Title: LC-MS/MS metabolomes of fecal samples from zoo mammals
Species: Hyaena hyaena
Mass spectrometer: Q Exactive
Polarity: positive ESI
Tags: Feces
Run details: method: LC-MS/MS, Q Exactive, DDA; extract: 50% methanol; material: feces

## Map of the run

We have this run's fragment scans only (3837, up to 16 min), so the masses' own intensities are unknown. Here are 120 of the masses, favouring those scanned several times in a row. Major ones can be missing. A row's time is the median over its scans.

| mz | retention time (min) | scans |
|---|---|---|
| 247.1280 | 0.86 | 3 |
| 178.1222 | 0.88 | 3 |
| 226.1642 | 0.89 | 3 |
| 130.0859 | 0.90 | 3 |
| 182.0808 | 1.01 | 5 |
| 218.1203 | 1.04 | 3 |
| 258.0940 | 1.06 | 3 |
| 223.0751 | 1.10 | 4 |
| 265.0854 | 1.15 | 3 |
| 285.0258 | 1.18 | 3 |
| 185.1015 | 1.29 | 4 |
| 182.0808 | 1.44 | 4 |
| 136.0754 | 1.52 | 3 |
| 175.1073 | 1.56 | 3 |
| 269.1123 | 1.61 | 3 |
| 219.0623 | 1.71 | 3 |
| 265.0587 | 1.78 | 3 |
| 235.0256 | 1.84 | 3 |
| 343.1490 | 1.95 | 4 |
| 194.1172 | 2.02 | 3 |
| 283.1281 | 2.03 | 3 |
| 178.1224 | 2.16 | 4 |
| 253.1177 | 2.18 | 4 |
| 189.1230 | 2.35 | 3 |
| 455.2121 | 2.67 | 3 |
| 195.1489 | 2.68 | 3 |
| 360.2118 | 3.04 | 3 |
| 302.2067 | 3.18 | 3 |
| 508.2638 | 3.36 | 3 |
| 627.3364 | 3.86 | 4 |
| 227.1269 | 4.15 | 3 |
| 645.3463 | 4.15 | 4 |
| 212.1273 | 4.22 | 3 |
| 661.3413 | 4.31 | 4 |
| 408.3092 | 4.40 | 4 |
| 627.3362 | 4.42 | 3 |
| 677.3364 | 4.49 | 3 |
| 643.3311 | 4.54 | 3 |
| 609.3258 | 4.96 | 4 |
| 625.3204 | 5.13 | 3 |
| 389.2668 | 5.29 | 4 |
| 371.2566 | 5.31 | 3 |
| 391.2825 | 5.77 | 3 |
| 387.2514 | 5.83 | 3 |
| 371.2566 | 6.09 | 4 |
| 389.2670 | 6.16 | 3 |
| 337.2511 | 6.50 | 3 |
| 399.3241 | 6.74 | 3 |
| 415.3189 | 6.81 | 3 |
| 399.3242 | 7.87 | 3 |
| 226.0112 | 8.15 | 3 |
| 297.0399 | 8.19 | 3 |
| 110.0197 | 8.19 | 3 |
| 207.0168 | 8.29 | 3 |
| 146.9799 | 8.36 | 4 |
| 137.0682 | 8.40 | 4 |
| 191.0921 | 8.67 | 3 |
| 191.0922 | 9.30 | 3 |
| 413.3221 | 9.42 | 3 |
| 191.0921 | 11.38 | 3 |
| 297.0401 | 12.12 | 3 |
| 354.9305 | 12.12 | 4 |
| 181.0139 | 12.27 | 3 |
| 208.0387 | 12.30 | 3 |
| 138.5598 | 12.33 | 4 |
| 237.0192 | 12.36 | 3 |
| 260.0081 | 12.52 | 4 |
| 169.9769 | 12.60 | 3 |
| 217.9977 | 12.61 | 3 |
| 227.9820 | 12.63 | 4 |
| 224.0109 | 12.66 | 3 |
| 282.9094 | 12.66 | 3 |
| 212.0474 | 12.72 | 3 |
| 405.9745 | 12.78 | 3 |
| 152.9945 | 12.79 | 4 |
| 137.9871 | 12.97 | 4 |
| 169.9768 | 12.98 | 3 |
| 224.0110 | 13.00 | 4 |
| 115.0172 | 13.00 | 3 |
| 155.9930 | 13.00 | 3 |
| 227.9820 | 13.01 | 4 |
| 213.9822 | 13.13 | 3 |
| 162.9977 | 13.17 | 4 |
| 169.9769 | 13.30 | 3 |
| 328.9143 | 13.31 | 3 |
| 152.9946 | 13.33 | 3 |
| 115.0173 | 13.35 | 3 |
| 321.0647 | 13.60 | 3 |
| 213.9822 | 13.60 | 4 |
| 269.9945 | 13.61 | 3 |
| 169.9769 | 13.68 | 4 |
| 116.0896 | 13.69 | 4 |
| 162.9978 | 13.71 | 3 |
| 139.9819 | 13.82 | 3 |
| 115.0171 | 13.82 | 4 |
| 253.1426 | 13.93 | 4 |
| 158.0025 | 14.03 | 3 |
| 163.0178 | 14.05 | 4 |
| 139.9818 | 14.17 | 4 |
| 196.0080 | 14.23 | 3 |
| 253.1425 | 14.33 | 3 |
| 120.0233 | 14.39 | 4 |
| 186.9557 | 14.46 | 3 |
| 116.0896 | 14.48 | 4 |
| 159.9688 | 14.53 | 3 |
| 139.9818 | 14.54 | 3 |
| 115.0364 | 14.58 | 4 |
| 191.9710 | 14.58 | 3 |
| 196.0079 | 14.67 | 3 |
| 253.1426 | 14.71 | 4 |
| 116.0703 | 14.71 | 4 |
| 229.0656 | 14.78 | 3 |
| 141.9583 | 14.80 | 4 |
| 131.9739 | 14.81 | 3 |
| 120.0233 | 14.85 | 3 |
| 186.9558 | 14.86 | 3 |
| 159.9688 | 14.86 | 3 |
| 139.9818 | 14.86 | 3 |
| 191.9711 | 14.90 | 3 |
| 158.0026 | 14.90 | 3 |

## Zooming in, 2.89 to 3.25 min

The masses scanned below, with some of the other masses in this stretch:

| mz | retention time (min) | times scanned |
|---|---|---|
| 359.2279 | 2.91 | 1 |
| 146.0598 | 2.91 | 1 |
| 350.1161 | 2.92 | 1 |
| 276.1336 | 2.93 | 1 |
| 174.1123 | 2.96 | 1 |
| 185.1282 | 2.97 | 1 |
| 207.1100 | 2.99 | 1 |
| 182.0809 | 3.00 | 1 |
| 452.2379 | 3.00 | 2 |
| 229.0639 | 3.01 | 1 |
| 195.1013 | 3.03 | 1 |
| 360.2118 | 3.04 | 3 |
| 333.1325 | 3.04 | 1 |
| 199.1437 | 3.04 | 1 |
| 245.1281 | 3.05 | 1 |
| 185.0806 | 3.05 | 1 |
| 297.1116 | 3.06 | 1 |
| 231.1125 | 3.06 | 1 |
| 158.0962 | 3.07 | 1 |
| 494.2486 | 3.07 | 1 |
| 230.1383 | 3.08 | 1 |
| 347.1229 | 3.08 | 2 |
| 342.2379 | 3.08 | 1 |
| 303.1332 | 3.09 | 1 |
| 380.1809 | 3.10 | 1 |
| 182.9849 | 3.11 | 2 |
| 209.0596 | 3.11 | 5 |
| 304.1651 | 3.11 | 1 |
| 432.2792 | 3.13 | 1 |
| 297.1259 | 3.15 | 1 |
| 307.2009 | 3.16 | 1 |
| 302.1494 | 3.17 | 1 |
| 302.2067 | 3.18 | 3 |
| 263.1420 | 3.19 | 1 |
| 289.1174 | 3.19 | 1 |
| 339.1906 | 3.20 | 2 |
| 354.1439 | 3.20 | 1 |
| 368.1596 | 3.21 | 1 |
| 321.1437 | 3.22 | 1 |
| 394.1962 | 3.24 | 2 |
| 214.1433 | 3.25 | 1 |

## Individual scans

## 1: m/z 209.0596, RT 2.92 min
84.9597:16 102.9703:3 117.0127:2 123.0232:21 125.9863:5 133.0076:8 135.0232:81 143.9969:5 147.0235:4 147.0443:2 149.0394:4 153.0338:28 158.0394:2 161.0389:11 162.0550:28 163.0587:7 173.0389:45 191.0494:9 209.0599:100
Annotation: Probably not a sample metabolite as such: calcium adduct ion, CaC8H13N2O2+. Estimated probability 0.83.

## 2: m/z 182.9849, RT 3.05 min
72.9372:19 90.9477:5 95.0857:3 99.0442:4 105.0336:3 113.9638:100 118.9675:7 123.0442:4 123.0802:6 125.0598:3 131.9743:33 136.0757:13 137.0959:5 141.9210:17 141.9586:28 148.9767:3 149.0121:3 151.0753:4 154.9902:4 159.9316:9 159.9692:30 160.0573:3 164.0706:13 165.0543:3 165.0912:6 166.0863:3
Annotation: Reads as inorganic or metal-containing ion. Estimated probability 0.80.

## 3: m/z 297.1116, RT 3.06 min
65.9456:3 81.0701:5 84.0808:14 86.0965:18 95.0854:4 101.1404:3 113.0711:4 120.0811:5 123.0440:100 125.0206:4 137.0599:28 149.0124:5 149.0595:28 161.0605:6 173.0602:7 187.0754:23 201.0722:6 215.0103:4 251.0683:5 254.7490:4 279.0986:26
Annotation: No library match. No formula scored well. Small ions: 137.0599 C8H9O2+, 123.0440 C7H7O2+, 86.0965 C5H12N+, 84.0808 C5H10N+. Commonly read as 86.0965 (leucine or isoleucine immonium), though other structures fit.

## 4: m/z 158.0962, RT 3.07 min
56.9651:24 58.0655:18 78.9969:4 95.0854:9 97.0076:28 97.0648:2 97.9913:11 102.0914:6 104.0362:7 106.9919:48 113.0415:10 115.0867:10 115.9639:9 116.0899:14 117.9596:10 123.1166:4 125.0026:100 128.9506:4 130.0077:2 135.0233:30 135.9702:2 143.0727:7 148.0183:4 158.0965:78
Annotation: Best ion formula, uncertain: C11H12N+. May be an in-source fragment. Much of the strong signal is not assigned to this ion.

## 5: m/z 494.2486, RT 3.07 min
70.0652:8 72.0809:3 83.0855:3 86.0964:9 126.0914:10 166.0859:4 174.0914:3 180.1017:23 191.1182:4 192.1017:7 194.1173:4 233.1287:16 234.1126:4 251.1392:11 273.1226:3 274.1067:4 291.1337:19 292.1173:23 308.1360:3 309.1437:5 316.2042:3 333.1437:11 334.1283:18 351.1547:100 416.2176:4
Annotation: Best ion formula, uncertain: C24H36N3O8+. Estimated probability 0.59.
Peak assignments:
  416.2176 C22H30N3O5+ (loss of C2H6O3)
  351.1547 C17H23N2O6+
  334.1283 C17H20NO6+
  333.1437 C17H21N2O5+
  309.1437 C15H21N2O5+
  292.1173 C15H18NO5+
  291.1337 C15H19N2O4+
  251.1392 C13H19N2O3+
  233.1287 C13H17N2O2+
  194.1173 C11H16NO2+
  192.1017 C11H14NO2+
  180.1017 C10H14NO2+
  126.0914 C7H12NO+
  86.0964 C5H12N+
  70.0652 C4H8N+

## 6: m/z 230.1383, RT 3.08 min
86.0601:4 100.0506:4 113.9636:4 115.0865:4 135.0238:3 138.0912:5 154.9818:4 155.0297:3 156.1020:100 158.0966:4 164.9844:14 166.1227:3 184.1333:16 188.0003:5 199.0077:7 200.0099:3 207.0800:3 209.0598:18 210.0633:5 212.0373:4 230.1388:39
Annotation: Ion C11H20NO4+, likely [M+H]+ of C11H19NO4; structure open. This scan alone may not settle the call. Estimated probability 0.82.
Peak assignments:
  230.1388 precursor
  184.1333 C10H18NO2+ (loss of CH2O2)
  156.1020 C8H14NO2+ (loss of C3H6O2)
  138.0912 C8H12NO+ (loss of C3H8O3)
  86.0601 C4H8NO+

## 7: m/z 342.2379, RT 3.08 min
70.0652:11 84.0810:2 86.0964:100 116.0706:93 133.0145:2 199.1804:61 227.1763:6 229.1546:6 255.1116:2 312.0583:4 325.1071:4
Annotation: [M+H]+ of C17H31N3O4; a weak lead is Ile-Ile-Pro, CCC(C)C(N)C(=O)NC(C(=O)N1CCCC1C(=O)O)C(C)CC or something close to it. Estimated probability 0.53. Class: Carboxylic acids and derivatives.
Ranked candidates for C17H31N3O4 [M+H]+:
  0.25 Ile-Ile-Pro, CCC(C)C(N)C(=O)NC(C(=O)N1CCCC1C(=O)O)C(C)CC
  0.08 Ile-Leu-Pro, CCC(C)C(N)C(=O)NC(CC(C)C)C(=O)N1CCCC1C(=O)O
  0.05 Leu-Ile-Pro, CCC(C)C(NC(=O)C(N)CC(C)C)C(=O)N1CCCC1C(=O)O
  0.05 Leu-Leu-Pro, CC(C)CC(N)C(=O)NC(CC(C)C)C(=O)N1CCCC1C(=O)O
  0.57 none of these
Peak assignments:
  229.1546 C11H21N2O3+
  227.1763 C12H23N2O2+
  199.1804 C11H23N2O+
  116.0706 C5H10NO2+
  86.0964 C5H12N+
  70.0652 C4H8N+

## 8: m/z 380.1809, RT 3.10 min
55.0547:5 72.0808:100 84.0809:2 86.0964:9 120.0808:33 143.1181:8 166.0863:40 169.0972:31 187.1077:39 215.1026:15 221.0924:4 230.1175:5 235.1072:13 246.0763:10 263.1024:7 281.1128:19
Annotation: [M+H]+ of C18H25N3O6; a weak lead is Val-Asp-Phe, CC(C)C(N)C(=O)NC(CC(=O)O)C(=O)NC(Cc1ccccc1)C(=O)O or something close to it. Estimated probability 0.58. Class: Polypeptides.
Peak assignments:
  281.1128 C13H17N2O5+ (loss of C5H9NO)
  263.1024 C13H15N2O4+
  246.0763 C13H12NO4+
  235.1072 C12H15N2O3+
  230.1175 C14H16NO2+
  215.1026 C9H15N2O4+
  187.1077 C8H15N2O3+
  169.0972 C8H13N2O2+
  166.0863 C9H12NO2+
  143.1181 C7H15N2O+
  120.0808 C8H10N+
  86.0964 C5H12N+
  72.0808 C4H10N+
  55.0547 C4H7+

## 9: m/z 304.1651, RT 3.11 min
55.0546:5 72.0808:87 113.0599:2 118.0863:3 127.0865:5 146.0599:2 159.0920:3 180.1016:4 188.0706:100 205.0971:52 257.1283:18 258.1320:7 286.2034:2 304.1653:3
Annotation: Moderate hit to Val-trp, O=C(NC(Cc1c[nH]c2ccccc12)C(=O)O)C(N)C(C)C; C16H21N3O3 as [M+H]+. The formula is firmer than the structure. Compound class: Organic acids and derivatives > Carboxylic acids and derivatives.
Peak assignments:
  304.1653 precursor
  205.0971 C11H13N2O2+ (loss of C5H9NO)
  188.0706 C11H10NO2+
  180.1016 C10H14NO2+
  159.0920 C10H11N2+
  146.0599 C9H8NO+
  127.0865 C6H11N2O+
  72.0808 C4H10N+
  55.0546 C4H7+

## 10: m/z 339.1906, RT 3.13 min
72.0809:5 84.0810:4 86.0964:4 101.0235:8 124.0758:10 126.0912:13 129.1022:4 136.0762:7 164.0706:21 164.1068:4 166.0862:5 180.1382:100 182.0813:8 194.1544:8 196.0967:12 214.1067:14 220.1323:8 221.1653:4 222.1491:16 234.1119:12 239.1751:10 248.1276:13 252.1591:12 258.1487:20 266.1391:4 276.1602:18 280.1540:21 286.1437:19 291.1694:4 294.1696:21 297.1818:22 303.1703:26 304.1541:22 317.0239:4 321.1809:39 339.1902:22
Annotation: Best ion formula, uncertain: C17H27N2O5+. Estimated probability 0.63.
Peak assignments:
  339.1902 precursor
  321.1809 C17H25N2O4+ (loss of H2O)
  304.1541 C17H22NO4+ (loss of H2O + NH3)
  303.1703 C17H23N2O3+ (loss of 2 H2O)
  297.1818 C15H25N2O4+ (loss of C2H2O)
  294.1696 C16H24NO4+ (loss of CH3NO)
  286.1437 C17H20NO3+ (loss of 2 H2O + NH3)
  280.1540 C15H22NO4+ (loss of C2H5NO)
  276.1602 C16H22NO3+ (loss of CH5NO2)
  266.1391 C14H20NO4+ (loss of C3H7NO)
  258.1487 C16H20NO2+
  252.1591 C14H22NO3+ (loss of C3H5NO2)
  248.1276 C14H18NO3+ (loss of C3H9NO2)
  239.1751 C13H23N2O2+
  234.1119 C13H16NO3+
  222.1491 C13H20NO2+
  221.1653 C13H21N2O+
  220.1323 C13H18NO2+
  214.1067 C10H16NO4+
  196.0967 C10H14NO3+
  194.1544 C12H20NO+
  182.0813 C9H12NO3+
  180.1382 C11H18NO+
  166.0862 C9H12NO2+
  164.1068 C10H14NO+
  164.0706 C9H10NO2+
  136.0762 C8H10NO+
  129.1022 C6H13N2O+
  126.0912 C7H12NO+
  124.0758 C7H10NO+
  101.0235 C4H5O3+
  86.0964 C5H12N+
  84.0810 C5H10N+
  72.0809 C4H10N+

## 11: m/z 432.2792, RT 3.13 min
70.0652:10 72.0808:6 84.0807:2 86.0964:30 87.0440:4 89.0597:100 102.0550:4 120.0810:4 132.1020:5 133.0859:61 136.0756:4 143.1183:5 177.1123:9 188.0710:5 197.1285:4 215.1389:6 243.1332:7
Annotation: Composition C18H42NO10+; not identified further. Estimated probability 1.00. Class: Organooxygen compounds.
Peak assignments:
  188.0710 C11H10NO2+
  177.1123 C8H17O4+
  133.0859 C6H13O3+
  89.0597 C4H9O2+
  87.0440 C4H7O2+

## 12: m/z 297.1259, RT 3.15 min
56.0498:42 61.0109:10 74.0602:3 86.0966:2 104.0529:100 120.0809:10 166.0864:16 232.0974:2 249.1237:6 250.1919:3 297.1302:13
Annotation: [M+H]+, C14H20N2O3S, CSCCC(N)C(=O)NC(Cc1ccccc1)C(=O)O, H-Met-Phe-OH [level 2]. Compound class: Organic acids and derivatives > Carboxylic acids and derivatives.
Peak assignments:
  297.1302 precursor
  249.1237 C13H17N2O3+ (loss of CH4S)
  232.0974 C13H14NO3+
  166.0864 C9H12NO2+
  120.0809 C8H10N+ phenylalanine immonium
  104.0529 C4H10NS+
  86.0966 C5H12N+
  74.0602 C3H8NO+
  61.0109 C2H5S+
  56.0498 C3H6N+

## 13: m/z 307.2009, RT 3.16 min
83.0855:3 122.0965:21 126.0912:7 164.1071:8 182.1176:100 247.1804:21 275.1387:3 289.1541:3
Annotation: Best ion formula, uncertain: C17H27N2O3+. Estimated probability 0.51.
Peak assignments:
  247.1804 C15H23N2O+ (loss of C2H4O2)
  182.1176 C10H16NO2+
  164.1071 C10H14NO+
  126.0912 C7H12NO+
  122.0965 C8H12N+

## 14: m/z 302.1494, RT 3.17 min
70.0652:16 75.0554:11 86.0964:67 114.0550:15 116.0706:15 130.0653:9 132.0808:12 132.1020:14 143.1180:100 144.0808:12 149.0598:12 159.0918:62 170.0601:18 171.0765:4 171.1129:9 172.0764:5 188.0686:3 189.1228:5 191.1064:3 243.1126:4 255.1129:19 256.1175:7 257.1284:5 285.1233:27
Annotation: Likely trp-pro, NC(Cc1c[nH]c2ccccc12)C(=O)N1CCCC1C(=O)O or a close isomer (C16H19N3O3, [M+H]+). Estimated probability 0.78. Class: Carboxylic acids and derivatives.
Peak assignments:
  285.1233 C16H17N2O3+ (loss of NH3)
  257.1284 C15H17N2O2+ (loss of CH3NO)
  255.1129 C15H15N2O2+ (loss of CH5NO)
  172.0764 C11H10NO+
  171.1129 C8H15N2O2+
  170.0601 C11H8NO+
  159.0918 C10H11N2+
  149.0598 C9H9O2+
  144.0808 C10H10N+
  143.1180 C7H15N2O+
  132.1020 C6H14NO2+
  132.0808 C9H10N+
  130.0653 C9H8N+
  116.0706 C5H10NO2+
  114.0550 C5H8NO2+
  86.0964 C5H12N+
  75.0554 C2H7N2O+
  70.0652 C4H8N+

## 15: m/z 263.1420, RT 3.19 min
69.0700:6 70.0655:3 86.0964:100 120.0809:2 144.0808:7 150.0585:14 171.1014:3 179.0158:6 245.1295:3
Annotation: Ion C11H23N2O3S+, likely [M+H]+ of C11H22N2O3S; structure open. Estimated probability 0.90. Class: Carboxylic acids and derivatives.
Ranked candidates for C11H22N2O3S [M+H]+:
  0.17 Leu-met, CSCCC(NC(=O)C(N)CC(C)C)C(=O)O
  0.07 H-Ile-Met-OH, CCC(C)C(N)C(=O)NC(CCSC)C(=O)O
  0.76 none of these
Peak assignments:
  150.0585 C5H12NO2S+
  144.0808 C10H10N+
  86.0964 C5H12N+
  69.0700 C5H9+

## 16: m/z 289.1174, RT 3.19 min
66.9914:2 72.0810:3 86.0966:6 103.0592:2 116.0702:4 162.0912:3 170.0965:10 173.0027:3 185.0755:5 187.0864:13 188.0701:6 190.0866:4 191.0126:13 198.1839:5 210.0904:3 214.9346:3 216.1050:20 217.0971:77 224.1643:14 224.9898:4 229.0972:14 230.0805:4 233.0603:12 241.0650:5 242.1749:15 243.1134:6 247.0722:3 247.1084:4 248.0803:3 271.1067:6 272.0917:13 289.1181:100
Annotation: Ion C15H17N2O4+, likely [M+H]+ of C15H16N2O4; structure open. Estimated probability 0.76.
Peak assignments:
  289.1181 precursor
  272.0917 C15H14NO4+ (loss of NH3)
  271.1067 C15H15N2O3+ (loss of H2O)
  247.1084 C13H15N2O3+ (loss of C2H2O)
  247.0722 C12H11N2O4+ (loss of C3H6)
  243.1134 C14H15N2O2+ (loss of CH2O2)
  230.0805 C13H12NO3+ (loss of C2H5NO)
  229.0972 C13H13N2O2+ (loss of C2H4O2)
  217.0971 C12H13N2O2+ (loss of C3H4O2)
  210.0904 C14H12NO+ (loss of CH5NO3)
  190.0866 C11H12NO2+ (loss of C4H5NO2)
  188.0701 C11H10NO2+
  187.0864 C11H11N2O+
  170.0965 C12H12N+
  162.0912 C10H12NO+
  116.0702 C5H10NO2+
  86.0966 C5H12N+

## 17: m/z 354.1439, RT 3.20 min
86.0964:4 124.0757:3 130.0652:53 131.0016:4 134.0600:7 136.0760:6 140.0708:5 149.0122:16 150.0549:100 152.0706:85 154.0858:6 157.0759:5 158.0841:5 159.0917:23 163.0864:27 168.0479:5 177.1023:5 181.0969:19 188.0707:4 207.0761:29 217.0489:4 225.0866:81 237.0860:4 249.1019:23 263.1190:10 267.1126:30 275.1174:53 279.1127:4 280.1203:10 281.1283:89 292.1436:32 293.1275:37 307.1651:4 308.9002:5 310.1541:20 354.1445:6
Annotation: Ion C19H20N3O4+, likely [M+H]+ of C19H19N3O4; structure open. Estimated probability 0.86.
Ranked candidates for C19H19N3O4 [M+H]+:
  0.46 Cc1ncc(CO)c(C2NC(C(=O)O)Cc3c2[nH]c2ccccc32)c1O
  0.09 Cc1ncc(CO)c(C=NC(Cc2c[nH]c3ccccc23)C(=O)O)c1O
  0.03 O=C(O)C1=CC(=CC=NC(Cc2c[nH]c3ccccc23)C(=O)O)CCN1
  0.42 none of these
Peak assignments:
  354.1445 precursor
  310.1541 C18H20N3O2+ (loss of CO2)
  293.1275 C18H17N2O2+ (loss of CH3NO2)
  292.1436 C18H18N3O+ (loss of CH2O3)
  281.1283 C17H17N2O2+ (loss of C2H3NO2)
  279.1127 C17H15N2O2+ (loss of C2H5NO2)
  275.1174 C18H15N2O+ (loss of CH5NO3)
  267.1126 C16H15N2O2+ (loss of C3H5NO2)
  249.1019 C16H13N2O+
  225.0866 C10H13N2O4+
  207.0761 C10H11N2O3+
  188.0707 C11H10NO2+
  181.0969 C9H13N2O2+
  177.1023 C10H13N2O+
  163.0864 C9H11N2O+
  159.0917 C10H11N2+
  157.0759 C10H9N2+
  154.0858 C8H12NO2+
  152.0706 C8H10NO2+
  150.0549 C8H8NO2+
  140.0708 C7H10NO2+
  136.0760 C8H10NO+
  134.0600 C8H8NO+
  130.0652 C9H8N+
  86.0964 C5H12N+

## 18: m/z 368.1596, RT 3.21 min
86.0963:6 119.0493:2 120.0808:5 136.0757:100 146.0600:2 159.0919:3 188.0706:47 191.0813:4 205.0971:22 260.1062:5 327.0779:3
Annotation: Likely YW dipeptide, NC(Cc1ccc(O)cc1)C(=O)NC(Cc1c[nH]c2ccccc12)C(=O)O or a close isomer (C20H21N3O4, [M+H]+). Estimated probability 0.75. Class: Carboxylic acids and derivatives.
Peak assignments:
  260.1062 C18H14NO+
  205.0971 C11H13N2O2+
  188.0706 C11H10NO2+
  136.0757 C8H10NO+
  120.0808 C8H10N+
  86.0963 C5H12N+

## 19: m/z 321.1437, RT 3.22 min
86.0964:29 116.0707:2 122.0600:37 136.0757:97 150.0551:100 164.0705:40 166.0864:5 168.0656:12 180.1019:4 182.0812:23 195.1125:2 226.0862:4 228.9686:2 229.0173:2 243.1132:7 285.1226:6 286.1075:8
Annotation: Best ion formula, uncertain: C16H21N2O5+. This scan alone may not settle the call. Estimated probability 0.85.
Peak assignments:
  286.1075 C16H16NO4+ (loss of H2O + NH3)
  285.1226 C16H17N2O3+ (loss of 2 H2O)
  243.1132 C14H15N2O2+ (loss of C2H6O3)
  226.0862 C14H12NO2+
  182.0812 C9H12NO3+
  180.1019 C10H14NO2+
  168.0656 C8H10NO3+
  166.0864 C9H12NO2+
  164.0705 C9H10NO2+
  150.0551 C8H8NO2+
  136.0757 C8H10NO+
  122.0600 C7H8NO+
  86.0964 C5H12N+

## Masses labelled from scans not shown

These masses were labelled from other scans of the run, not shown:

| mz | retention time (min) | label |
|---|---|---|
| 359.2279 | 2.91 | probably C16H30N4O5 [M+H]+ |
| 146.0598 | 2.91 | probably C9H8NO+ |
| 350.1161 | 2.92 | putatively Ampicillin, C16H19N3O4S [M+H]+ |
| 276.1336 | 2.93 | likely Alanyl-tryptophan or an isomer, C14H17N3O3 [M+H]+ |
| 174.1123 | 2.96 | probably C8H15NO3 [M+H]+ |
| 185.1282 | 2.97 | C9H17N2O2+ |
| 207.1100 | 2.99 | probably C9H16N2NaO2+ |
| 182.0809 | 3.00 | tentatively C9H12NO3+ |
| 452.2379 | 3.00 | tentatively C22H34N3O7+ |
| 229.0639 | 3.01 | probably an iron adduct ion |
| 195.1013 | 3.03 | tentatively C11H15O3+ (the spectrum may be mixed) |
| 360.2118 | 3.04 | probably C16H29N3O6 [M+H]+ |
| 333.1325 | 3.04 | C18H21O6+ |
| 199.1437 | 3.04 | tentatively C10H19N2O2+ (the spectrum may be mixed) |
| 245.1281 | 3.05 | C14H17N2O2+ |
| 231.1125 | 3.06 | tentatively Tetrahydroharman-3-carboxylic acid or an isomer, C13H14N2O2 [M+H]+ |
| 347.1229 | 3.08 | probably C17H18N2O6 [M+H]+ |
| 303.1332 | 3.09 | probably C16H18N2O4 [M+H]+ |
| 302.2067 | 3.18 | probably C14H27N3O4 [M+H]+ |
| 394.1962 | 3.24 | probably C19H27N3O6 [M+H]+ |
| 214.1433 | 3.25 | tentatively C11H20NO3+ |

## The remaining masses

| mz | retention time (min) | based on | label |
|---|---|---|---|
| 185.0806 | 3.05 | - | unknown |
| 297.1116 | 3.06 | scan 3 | unknown |
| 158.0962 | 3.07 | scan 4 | tentatively C11H12N+ (the spectrum may be mixed) |
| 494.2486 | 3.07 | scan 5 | tentatively C24H36N3O8+ |
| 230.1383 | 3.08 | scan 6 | probably C11H19NO4 [M+H]+ |
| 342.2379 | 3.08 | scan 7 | tentatively Ile-Ile-Pro or an isomer, C17H31N3O4 [M+H]+ |
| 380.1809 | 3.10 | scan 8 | tentatively Val-Asp-Phe or an isomer, C18H25N3O6 [M+H]+ |
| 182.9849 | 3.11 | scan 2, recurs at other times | probably an inorganic or metal-containing ion (perhaps background, or a peak's tail) |
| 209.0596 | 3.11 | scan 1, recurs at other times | probably a calcium adduct ion (perhaps background, or a peak's tail) |
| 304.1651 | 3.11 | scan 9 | tentatively Val-trp or an isomer, C16H21N3O3 [M+H]+ |
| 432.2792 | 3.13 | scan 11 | C18H42NO10+ |
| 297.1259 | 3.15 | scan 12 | putatively H-Met-Phe-OH, C14H20N2O3S [M+H]+ |
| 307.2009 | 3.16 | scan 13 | tentatively C17H27N2O3+ |
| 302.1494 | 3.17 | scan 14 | likely trp-pro or an isomer, C16H19N3O3 [M+H]+ |
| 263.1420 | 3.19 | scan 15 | probably C11H22N2O3S [M+H]+ |
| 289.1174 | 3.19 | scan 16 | probably C15H16N2O4 [M+H]+ |
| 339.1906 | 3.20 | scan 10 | tentatively C17H27N2O5+ |
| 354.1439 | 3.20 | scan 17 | probably C19H19N3O4 [M+H]+ |
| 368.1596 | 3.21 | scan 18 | likely YW dipeptide or an isomer, C20H21N3O4 [M+H]+ |
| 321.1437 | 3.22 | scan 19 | tentatively C16H21N2O5+ |